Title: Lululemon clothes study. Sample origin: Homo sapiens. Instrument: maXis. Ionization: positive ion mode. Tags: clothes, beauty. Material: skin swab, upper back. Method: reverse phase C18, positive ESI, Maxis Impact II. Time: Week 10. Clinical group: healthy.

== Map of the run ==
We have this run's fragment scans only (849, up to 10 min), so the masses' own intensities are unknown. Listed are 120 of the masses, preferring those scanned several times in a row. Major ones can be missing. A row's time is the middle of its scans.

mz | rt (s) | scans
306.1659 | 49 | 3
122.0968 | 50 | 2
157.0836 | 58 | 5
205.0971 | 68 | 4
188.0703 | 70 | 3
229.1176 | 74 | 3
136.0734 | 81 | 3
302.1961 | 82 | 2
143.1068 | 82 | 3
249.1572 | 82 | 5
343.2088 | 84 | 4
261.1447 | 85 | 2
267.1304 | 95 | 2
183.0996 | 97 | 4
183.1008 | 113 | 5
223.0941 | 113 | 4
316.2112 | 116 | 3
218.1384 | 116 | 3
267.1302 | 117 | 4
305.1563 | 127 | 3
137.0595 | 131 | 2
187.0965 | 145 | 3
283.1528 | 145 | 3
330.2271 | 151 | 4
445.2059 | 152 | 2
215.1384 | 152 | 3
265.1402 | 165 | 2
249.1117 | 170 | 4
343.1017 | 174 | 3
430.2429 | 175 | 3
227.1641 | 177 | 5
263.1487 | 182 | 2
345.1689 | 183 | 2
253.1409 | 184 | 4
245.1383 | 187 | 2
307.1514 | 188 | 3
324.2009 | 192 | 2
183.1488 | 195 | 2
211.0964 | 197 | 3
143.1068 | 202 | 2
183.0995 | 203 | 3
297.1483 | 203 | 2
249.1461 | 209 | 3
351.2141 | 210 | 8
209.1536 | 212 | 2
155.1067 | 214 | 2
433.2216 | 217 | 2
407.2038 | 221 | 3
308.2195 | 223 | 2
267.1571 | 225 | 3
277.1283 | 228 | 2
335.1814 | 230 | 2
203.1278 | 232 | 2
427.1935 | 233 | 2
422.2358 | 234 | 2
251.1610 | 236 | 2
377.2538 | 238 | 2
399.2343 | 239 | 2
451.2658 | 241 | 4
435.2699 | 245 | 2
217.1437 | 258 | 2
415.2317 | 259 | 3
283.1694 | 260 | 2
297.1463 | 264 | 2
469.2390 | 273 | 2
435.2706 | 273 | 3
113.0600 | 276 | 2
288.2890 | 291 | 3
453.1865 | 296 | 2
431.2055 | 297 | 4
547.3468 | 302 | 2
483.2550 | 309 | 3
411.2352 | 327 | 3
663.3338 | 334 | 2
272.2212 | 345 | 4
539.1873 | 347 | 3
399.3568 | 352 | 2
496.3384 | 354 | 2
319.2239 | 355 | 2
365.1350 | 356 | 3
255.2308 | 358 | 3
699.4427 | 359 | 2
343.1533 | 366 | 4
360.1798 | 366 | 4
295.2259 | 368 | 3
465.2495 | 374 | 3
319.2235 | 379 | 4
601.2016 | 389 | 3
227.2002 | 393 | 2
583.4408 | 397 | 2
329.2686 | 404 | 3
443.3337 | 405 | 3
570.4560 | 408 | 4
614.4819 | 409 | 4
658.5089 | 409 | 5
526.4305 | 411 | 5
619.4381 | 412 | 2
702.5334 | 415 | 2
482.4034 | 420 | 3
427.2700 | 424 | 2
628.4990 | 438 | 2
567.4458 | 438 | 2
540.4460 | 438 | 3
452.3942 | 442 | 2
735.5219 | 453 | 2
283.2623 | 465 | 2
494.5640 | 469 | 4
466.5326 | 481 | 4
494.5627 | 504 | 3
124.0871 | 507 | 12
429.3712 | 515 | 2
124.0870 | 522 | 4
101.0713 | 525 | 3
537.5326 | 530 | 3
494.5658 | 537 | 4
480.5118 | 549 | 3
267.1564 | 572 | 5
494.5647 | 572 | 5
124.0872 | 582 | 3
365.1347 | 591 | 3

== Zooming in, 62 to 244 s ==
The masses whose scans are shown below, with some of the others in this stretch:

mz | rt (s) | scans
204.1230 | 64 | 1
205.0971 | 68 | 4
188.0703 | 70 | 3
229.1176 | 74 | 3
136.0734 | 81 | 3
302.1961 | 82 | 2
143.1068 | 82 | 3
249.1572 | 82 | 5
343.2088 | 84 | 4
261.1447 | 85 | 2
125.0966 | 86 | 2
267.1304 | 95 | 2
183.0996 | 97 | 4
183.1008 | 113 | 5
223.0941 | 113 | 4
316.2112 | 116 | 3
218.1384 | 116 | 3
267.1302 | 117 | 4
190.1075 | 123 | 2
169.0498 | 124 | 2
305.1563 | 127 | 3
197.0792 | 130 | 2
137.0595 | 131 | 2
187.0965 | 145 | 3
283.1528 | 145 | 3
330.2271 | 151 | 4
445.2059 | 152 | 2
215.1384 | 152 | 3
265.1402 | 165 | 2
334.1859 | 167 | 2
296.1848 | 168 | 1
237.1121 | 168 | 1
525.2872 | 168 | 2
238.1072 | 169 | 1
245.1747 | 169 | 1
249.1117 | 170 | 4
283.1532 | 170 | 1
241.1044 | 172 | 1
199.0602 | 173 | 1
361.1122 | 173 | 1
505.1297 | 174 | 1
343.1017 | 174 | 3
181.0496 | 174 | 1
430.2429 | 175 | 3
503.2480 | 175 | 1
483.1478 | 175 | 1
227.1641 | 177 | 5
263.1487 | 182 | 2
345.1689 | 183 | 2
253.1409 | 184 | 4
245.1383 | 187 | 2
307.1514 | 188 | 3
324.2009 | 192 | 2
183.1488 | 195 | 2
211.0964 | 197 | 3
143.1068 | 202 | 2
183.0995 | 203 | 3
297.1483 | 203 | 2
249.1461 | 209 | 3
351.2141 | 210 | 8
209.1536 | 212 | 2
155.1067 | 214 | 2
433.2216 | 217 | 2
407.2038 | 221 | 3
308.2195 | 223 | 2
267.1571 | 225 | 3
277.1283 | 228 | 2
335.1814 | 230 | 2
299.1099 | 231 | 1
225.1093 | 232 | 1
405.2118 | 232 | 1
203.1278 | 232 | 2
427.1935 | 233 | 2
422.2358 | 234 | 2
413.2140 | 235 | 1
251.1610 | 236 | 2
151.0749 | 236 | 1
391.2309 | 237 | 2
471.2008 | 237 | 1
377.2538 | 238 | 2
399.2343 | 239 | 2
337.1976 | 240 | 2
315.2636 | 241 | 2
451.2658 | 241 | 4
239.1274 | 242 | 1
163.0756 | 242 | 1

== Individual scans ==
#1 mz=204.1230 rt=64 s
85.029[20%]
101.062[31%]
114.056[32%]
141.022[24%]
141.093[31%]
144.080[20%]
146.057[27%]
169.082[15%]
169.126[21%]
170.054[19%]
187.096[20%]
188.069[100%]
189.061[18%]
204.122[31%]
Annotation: Best ion formula, uncertain: C9H18NO4+. The call may need more than this one scan. Much of the strong signal is not assigned to this ion.

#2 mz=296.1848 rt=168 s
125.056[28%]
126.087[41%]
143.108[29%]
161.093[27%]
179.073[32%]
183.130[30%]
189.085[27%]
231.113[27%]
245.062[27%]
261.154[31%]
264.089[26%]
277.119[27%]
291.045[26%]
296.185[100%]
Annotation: Best ion formula, uncertain: C16H26NO4+. A better scan would help confirm this. Much of the strong signal is not assigned to this ion.

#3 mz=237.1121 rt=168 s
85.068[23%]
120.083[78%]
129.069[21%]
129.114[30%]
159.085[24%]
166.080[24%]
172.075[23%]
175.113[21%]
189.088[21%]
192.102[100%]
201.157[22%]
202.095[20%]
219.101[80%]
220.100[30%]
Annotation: Mass differences fit H2O to 219.101. No formula scored well. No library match.

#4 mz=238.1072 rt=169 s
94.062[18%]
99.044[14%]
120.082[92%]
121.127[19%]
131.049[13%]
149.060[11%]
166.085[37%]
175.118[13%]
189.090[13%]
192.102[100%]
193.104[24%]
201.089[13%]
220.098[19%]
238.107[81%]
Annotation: [M+H]+ of C12H15NO4; best candidate, uncertain: N-lactoyl-phenylalanine, CC(O)C(=O)NC(Cc1ccccc1)C(=O)O. Estimated probability 0.57. Class: Carboxylic acids and derivatives.
Structure candidates for C12H15NO4 [M+H]+, most likely first: N-lactoyl-phenylalanine, CC(O)C(=O)NC(Cc1ccccc1)C(=O)O: 0.57; 3-hydroxypropionyl phenylalanine, O=C(CCO)NC(Cc1ccccc1)C(=O)O: 0.07; none of these: 0.36
Assigned peaks: 99.044 C5H7O2+ loss of C7H9NO2; 120.082 C8H10N+ loss of C4H6O4; 131.049 C9H7O+ loss of C3H9NO3; 149.060 C9H9O2+ loss of C3H7NO2; 166.085 C9H12NO2+ loss of C3H4O2; 192.102 C11H14NO2+ loss of CH2O2; 220.098 C12H14NO3+ loss of H2O; 238.107 C12H16NO4+ precursor

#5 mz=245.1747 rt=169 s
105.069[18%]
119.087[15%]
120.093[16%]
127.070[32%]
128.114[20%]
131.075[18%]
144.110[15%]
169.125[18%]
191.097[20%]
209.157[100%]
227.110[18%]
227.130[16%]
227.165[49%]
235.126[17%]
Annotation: Best ion formula, uncertain: C13H25O4+. A better scan would help confirm this. Much of the strong signal is not assigned to this ion.

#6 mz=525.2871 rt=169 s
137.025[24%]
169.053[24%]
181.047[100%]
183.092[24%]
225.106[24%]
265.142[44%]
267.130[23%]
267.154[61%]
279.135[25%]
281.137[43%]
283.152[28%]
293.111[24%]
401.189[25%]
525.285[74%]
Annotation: [M+Na]+ of C22H46O12, probably undecaethylene glycol, OCCOCCOCCOCCOCCOCCOCCOCCOCCOCCOCCO. Another ion of the same compound would help confirm this. Estimated probability 0.76.
Assigned peaks: 137.025 C7H5O3+; 525.285 C22H46NaO12+ precursor

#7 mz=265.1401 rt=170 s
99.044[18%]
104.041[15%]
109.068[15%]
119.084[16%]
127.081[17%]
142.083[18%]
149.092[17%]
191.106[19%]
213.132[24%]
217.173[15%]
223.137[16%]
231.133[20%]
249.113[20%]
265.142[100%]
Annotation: Best ion formula, uncertain: C13H22NaO4+. Another ion of the same compound would help confirm this. Much of the strong signal is not assigned to this ion.

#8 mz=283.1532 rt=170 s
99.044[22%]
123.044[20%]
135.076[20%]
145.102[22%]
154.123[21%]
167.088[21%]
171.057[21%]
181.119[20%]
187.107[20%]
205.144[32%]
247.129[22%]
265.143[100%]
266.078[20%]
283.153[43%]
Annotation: Best ion formula, uncertain: C15H23O5+. Much of the strong signal is not assigned to this ion.

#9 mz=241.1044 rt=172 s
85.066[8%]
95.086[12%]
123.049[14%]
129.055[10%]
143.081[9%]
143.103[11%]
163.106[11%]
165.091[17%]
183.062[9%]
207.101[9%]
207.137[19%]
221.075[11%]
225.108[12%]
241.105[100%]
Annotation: Best ion formula, uncertain: C10H18NaO5+. Another ion of the same compound would help confirm this.

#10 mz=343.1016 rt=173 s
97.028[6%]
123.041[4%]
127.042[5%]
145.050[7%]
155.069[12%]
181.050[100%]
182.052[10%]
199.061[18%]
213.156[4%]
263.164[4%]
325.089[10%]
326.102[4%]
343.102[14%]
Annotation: Likely formula C15H18O9 ([M+H]+, ion C15H19O9+). Estimated probability 0.82.
Assigned peaks: 97.028 C5H5O2+; 145.050 C6H9O4+ loss of C9H10O5; 155.069 C8H11O3+ loss of C7H8O6; 181.050 C9H9O4+ loss of C6H10O5; 199.061 C9H11O5+ loss of C6H8O4; 325.089 C15H17O8+ loss of H2O; 343.102 C15H19O9+ precursor

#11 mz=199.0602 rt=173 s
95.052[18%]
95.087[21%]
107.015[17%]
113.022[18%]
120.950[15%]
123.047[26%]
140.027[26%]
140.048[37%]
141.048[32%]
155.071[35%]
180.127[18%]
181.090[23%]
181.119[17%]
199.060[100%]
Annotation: [M+H]+ of C9H10O5; best candidate, uncertain: Syringic acid, COc1cc(C(=O)O)cc(OC)c1O.

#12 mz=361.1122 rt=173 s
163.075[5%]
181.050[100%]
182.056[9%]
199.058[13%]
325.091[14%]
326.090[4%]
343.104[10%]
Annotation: Likely formula C15H20O10 ([M+H]+, ion C15H21O10+). Estimated probability 0.84.
Structure candidates for C15H20O10 [M+H]+, most likely first: COc1cc(C(=O)OCC2OC(O)C(O)C(O)C2O)cc(OC)c1O: 0.29; none of these: 0.71
Assigned peaks: 163.075 C10H11O2+ loss of C5H10O8; 181.050 C9H9O4+ loss of C6H12O6; 199.058 C9H11O5+ loss of C6H10O5; 325.091 C15H17O8+ loss of 2 H2O; 343.104 C15H19O9+ loss of H2O

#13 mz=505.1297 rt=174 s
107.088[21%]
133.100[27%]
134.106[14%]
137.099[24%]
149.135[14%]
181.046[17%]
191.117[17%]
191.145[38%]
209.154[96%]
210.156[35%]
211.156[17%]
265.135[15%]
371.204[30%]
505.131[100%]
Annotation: The ion is C22H26NaO12+. Another ion of the same compound would help confirm this.

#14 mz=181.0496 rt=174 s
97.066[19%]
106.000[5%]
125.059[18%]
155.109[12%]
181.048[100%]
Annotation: Likely formula C9H8O4 ([M+H]+, ion C9H9O4+). Estimated probability 0.81.
Structure candidates for C9H8O4 [M+H]+, most likely first: (5-methyl-3,4-dioxocyclohexa-1,5-dien-1-yl)methyl formate, CC1=CC(COC=O)=CC(=O)C1=O: 0.28; 3,8-dimethyl-1,6-dioxaspiro[4.4]nona-3,8-diene-2,7-dione, CC1=CC2(C=C(C)C(=O)O2)OC1=O: 0.11; 8-methyl-4,10-dioxatricyclo[5.2.1.02,6]dec-8-ene-3,5-dione, CC1=CC2OC1C1C(=O)OC(=O)C21: 0.10; CC1=C2C(=O)OCC23C=COC3O1: 0.04; none of these: 0.47
Assigned peaks: 97.066 C6H9O+ loss of C3O3; 125.059 C7H9O2+ loss of C2O2; 181.048 C9H9O4+ precursor

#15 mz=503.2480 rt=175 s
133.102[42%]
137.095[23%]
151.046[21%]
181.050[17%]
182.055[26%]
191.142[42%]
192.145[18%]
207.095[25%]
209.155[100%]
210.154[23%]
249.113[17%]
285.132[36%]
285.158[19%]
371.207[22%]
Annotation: Tentatively Eriojaposide A, CC1=CC(=O)CC(C)(C)C1C=CC(C)OC1OC(COC2OCC(O)C(O)C2O)C(O)C(O)C1O or a related isomer (C24H38O11, [M+H]+). Estimated probability 0.58.
Structure candidates for C24H38O11 [M+H]+, most likely first: Eriojaposide A, CC1=CC(=O)CC(C)(C)C1C=CC(C)OC1OC(COC2OCC(O)C(O)C2O)C(O)C(O)C1O: 0.31; CC1=CC(=O)CC(C)(C)C1C=CC(C)OC1OC(CO)C(O)C(O)C1OC1OCC(O)(CO)C1O: 0.12; 3-Oxo-alpha-ionol 9-[apiosyl-(1->6)-glucoside], CC1=CC(=O)CC(C)(C)C1C=CC(C)OC1OC(COC2OCC(O)(CO)C2O)C(O)C(O)C1O: 0.04; CC1=CC(=O)CC(C)(C)C1=CCC(C)OC1OC(COC2OCC(O)C(O)C2O)C(O)C(O)C1O: 0.03; CC1=CC(=O)CC(C)(C)C1C=CC(C)OC1OC(COC2OC(CO)C(O)C2O)C(O)C(O)C1O: 0.03; none of these: 0.47
Assigned peaks: 133.102 C10H13+; 137.095 C9H13O+; 181.050 C9H9O4+; 191.142 C13H19O+; 209.155 C13H21O2+; 249.113 C14H17O4+; 285.132 C14H21O6+; 371.207 C19H31O7+ loss of C5H8O4

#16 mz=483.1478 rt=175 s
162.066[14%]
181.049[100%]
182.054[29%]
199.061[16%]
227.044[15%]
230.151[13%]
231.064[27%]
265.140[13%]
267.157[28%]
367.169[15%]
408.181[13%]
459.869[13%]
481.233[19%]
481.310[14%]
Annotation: The ion is C22H27O12+. A better scan would help confirm this. Much of the strong signal is not assigned to this ion.

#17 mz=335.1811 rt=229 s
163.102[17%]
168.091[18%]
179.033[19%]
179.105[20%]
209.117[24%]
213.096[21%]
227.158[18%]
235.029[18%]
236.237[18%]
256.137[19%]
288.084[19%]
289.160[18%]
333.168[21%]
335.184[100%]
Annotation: Best ion formula, uncertain: C14H27N2O7+. Another ion of the same compound would help confirm this.

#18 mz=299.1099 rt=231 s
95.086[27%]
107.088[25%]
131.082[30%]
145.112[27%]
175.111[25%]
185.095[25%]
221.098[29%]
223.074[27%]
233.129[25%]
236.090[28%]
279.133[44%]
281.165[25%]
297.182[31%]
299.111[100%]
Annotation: Best ion formula, uncertain: C12H20NaO7+. Another ion of the same compound would help confirm this. Much of the strong signal is not assigned to this ion.

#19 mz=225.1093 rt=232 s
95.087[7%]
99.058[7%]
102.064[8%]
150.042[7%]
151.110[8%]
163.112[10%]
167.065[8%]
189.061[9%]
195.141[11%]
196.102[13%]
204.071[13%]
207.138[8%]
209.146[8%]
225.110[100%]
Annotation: Best ion formula, uncertain: C10H18NaO4+. Another ion of the same compound would help confirm this.

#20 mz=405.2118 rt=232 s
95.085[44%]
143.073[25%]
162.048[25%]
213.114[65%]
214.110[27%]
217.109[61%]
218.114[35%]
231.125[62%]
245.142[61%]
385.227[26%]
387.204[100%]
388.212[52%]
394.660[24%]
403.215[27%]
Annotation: Mass differences fit H2O to 387.204. Ranked ion formulas (unconfirmed): C20H29N4O5+ 0.41. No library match.

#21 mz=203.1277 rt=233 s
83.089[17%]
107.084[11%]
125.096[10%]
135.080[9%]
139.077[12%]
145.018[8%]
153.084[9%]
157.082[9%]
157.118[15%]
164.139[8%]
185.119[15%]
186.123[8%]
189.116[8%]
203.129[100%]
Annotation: Best ion formula, uncertain: C10H19O4+.

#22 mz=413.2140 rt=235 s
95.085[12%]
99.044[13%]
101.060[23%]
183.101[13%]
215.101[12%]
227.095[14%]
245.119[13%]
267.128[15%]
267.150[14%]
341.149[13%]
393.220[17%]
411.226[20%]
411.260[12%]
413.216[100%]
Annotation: The ion is C19H34NaO8+. Another ion of the same compound would help confirm this.

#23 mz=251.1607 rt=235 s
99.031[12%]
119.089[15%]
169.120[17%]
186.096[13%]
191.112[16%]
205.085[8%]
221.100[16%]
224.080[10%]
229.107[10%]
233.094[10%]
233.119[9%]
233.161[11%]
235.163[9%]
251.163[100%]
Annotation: Best ion formula, uncertain: C15H23O3+. A better scan would help confirm this.

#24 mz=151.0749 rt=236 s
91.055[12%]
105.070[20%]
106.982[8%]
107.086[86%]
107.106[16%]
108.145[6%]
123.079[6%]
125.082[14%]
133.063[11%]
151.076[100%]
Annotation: The ion is C9H11O2+. Estimated probability 0.97. Class: Benzene and substituted derivatives. A better scan would help confirm this.
Assigned peaks: 91.055 C7H7+ loss of C2H4O2; 105.070 C8H9+ loss of CH2O2; 107.086 C8H11+ loss of CO2; 123.079 C8H11O+ loss of CO; 133.063 C9H9O+ loss of H2O; 151.076 C9H11O2+ precursor

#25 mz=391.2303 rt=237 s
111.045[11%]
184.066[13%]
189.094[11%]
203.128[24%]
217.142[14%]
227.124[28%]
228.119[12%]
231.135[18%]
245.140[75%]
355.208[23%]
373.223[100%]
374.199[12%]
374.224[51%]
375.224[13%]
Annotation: [M+H]+ of C15H30N6O6, probably OCCN(CCO)c1nc(N(CCO)CCO)nc(N(CCO)CCO)n1. Estimated probability 0.71.
Structure candidates for C15H30N6O6 [M+H]+, most likely first: OCCN(CCO)c1nc(N(CCO)CCO)nc(N(CCO)CCO)n1: 0.71; none of these: 0.29
Assigned peaks: 111.045 C6H7O2+; 228.119 C6H18N3O6+ loss of C9H13N3; 231.135 C10H19N2O4+ loss of C5H12N4O2; 355.208 C15H27N6O4+ loss of 2 H2O; 373.223 C15H29N6O5+ loss of H2O; 374.199 C15H28N5O6+ loss of NH3

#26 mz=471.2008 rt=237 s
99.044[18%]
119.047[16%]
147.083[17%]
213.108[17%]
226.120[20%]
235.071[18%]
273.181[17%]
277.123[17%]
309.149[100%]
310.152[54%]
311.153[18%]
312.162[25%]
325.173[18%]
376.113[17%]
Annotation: Best ion formula, uncertain: C26H31O8+. A better scan would help confirm this.

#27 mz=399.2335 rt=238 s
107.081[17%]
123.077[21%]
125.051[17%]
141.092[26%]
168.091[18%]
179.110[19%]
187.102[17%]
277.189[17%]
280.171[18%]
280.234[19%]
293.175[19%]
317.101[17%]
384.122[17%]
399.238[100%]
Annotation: The ion is C19H36NaO7+. Another ion of the same compound would help confirm this.

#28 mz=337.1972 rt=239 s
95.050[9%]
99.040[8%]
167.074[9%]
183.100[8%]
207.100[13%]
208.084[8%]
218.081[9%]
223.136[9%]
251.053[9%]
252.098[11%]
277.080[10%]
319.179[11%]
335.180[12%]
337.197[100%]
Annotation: [M+H]+ of C15H24N6O3, probably C1CN(c2nc(N3CCOCC3)nc(N3CCOCC3)n2)CCO1. A better scan would help confirm this. Estimated probability 0.71.
Structure candidates for C15H24N6O3 [M+H]+, most likely first: C1CN(c2nc(N3CCOCC3)nc(N3CCOCC3)n2)CCO1: 0.71; none of these: 0.29
Assigned peaks: 95.050 C6H7O+; 218.081 C12H12NO3+ loss of C3H13N5; 337.197 C15H25N6O3+ precursor

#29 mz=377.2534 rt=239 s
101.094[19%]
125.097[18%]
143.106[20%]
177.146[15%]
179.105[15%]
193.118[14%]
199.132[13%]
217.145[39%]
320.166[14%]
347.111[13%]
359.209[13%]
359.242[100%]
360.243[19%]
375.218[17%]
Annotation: The ion is C19H37O7+. A better scan would help confirm this.

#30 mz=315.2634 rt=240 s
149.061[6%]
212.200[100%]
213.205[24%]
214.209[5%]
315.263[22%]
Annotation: The ion is C17H35N2O3+. A better scan would help confirm this. Estimated probability 0.96.
Structure candidates for C17H34N2O3 [M+H]+, most likely first: 2-[3-(decanoylamino)propyl-dimethylazaniumyl]acetate, CCCCCCCCCC(=O)NCCC[N+](C)(C)CC(=O)[O-]: 0.47; none of these: 0.53
Assigned peaks: 149.061 C9H9O2+; 212.200 C13H26NO+ loss of C4H9NO2; 315.263 C17H35N2O3+ precursor

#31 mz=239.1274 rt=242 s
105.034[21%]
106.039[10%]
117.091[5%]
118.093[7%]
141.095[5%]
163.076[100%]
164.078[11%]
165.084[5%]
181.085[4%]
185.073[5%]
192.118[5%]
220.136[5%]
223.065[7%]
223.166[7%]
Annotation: Likely formula C13H18O4 ([M+H]+, ion C13H19O4+). Estimated probability 0.93. Class: Benzene and substituted derivatives. A better scan would help confirm this.
Structure candidates for C13H18O4 [M+H]+, most likely first: 1-(2-hydroxypropoxy)propan-2-yl benzoate, CC(O)COCC(C)OC(=O)c1ccccc1: 0.17; 1-(1-hydroxypropan-2-yloxy)propan-2-yl benzoate, CC(CO)OCC(C)OC(=O)c1ccccc1: 0.08; 2-(2-hydroxypropoxy)propyl benzoate, CC(O)COC(C)COC(=O)c1ccccc1: 0.08; 3-(3-hydroxypropoxy)propyl benzoate, O=C(OCCCOCCCO)c1ccccc1: 0.05; 2-(1-hydroxypropan-2-yloxy)propyl benzoate, CC(CO)OC(C)COC(=O)c1ccccc1: 0.04; none of these: 0.58
Assigned peaks: 105.034 C7H5O+ loss of C6H14O3; 117.091 C6H13O2+ loss of C7H6O2; 163.076 C10H11O2+ loss of C3H8O2; 181.085 C10H13O3+ loss of C3H6O

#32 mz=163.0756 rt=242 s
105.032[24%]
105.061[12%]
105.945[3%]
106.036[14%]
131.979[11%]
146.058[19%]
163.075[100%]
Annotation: Likely formula C10H10O2 ([M+H]+, ion C10H11O2+).

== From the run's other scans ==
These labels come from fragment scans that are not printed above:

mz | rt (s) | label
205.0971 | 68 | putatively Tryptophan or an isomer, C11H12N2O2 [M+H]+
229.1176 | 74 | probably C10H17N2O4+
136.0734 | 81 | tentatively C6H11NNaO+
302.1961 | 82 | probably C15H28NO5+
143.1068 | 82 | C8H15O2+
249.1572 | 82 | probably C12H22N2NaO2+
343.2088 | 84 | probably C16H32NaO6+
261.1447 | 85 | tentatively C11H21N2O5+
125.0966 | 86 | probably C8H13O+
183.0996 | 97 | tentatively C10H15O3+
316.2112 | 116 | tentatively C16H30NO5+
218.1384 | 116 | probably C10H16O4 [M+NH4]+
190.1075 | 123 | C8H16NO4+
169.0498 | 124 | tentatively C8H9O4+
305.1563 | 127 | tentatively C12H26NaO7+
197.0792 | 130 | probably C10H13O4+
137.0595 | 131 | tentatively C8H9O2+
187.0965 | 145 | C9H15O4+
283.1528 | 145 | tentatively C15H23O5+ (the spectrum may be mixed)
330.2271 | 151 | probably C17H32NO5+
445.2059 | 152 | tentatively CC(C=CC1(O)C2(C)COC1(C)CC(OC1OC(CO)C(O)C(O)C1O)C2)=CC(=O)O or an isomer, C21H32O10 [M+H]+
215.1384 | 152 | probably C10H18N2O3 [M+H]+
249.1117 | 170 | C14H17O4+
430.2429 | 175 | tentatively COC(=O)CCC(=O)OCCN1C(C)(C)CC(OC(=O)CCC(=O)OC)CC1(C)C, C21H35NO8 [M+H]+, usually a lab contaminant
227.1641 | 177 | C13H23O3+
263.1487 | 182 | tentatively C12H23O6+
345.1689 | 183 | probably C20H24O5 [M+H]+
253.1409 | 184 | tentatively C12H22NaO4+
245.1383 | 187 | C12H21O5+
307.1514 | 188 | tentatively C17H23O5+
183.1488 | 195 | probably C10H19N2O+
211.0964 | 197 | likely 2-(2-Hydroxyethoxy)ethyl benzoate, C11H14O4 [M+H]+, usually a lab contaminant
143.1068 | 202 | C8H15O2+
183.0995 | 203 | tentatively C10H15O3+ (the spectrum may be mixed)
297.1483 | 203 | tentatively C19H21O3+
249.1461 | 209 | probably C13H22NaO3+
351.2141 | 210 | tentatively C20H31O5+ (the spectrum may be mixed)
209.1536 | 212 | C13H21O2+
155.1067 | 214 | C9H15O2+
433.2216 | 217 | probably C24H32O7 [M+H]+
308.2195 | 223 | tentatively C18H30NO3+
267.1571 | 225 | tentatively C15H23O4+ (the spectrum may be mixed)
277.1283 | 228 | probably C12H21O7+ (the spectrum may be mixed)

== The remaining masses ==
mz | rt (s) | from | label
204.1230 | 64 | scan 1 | tentatively C9H18NO4+ (the spectrum may be mixed)
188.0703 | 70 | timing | probably [M+H-NH3]+ of the molecule that gives 205.0971 (putatively Tryptophan or an isomer)
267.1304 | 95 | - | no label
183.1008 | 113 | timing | probably [M+H-H2O]+ of the molecule that gives 218.1384 (C10H16O4)
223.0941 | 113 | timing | probably [M+Na]+ of the molecule that gives 218.1384 (C10H16O4)
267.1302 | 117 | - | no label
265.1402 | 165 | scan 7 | tentatively C13H22NaO4+ (the spectrum may be mixed)
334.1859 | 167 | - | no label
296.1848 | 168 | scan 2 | tentatively C16H26NO4+ (the spectrum may be mixed)
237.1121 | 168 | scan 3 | no label
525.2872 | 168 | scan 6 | likely undecaethylene glycol, C22H46O12 [M+Na]+, usually a lab contaminant
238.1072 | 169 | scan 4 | tentatively N-lactoyl-phenylalanine, C12H15NO4 [M+H]+
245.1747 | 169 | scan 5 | tentatively C13H25O4+ (the spectrum may be mixed)
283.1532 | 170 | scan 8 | tentatively C15H23O5+ (the spectrum may be mixed)
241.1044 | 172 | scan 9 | tentatively C10H18NaO5+
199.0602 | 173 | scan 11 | tentatively Syringic acid, C9H10O5 [M+H]+
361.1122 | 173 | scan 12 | probably C15H20O10 [M+H]+
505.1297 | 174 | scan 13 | probably C22H26NaO12+
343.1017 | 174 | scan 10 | probably C15H18O9 [M+H]+
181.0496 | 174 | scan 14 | probably C9H8O4 [M+H]+
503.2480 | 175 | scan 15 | tentatively Eriojaposide A or an isomer, C24H38O11 [M+H]+
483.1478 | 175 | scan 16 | probably C22H27O12+ (the spectrum may be mixed)
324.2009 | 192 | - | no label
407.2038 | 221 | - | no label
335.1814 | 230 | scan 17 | tentatively C14H27N2O7+
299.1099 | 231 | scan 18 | tentatively C12H20NaO7+ (the spectrum may be mixed)
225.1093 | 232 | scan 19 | tentatively C10H18NaO4+
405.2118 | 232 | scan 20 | no label
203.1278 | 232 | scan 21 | tentatively C10H19O4+
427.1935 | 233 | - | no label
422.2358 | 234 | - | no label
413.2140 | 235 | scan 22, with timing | probably C19H34NaO8+, though it may just be [M+Na]+ of the molecule that gives 391.2309 (likely OCCN(CCO)c1nc(N(CCO)CCO)nc(N(CCO)CCO)n1), usually a lab contaminant
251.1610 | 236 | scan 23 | tentatively C15H23O3+
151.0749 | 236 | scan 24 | probably C9H11O2+
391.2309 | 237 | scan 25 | likely OCCN(CCO)c1nc(N(CCO)CCO)nc(N(CCO)CCO)n1, C15H30N6O6 [M+H]+, usually a lab contaminant
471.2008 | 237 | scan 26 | tentatively C26H31O8+
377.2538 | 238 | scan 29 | probably C19H37O7+
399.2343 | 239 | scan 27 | probably C19H36NaO7+
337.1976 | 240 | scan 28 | likely C1CN(c2nc(N3CCOCC3)nc(N3CCOCC3)n2)CCO1, C15H24N6O3 [M+H]+, usually a lab contaminant
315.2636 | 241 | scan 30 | probably C17H35N2O3+
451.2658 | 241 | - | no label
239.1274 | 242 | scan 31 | probably C13H18O4 [M+H]+
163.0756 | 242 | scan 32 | probably C10H10O2 [M+H]+

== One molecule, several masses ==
- At 68 s, 2 masses probably come from one molecule, putatively Tryptophan or an isomer (C11H12N2O2): 205.0971 [M+H]+ and 188.0703 [M+H-NH3]+.
- At 116 s, 3 masses probably come from one molecule, C10H16O4: 218.1384 [M+NH4]+, 223.0941 [M+Na]+ and 183.1008 [M+H-H2O]+.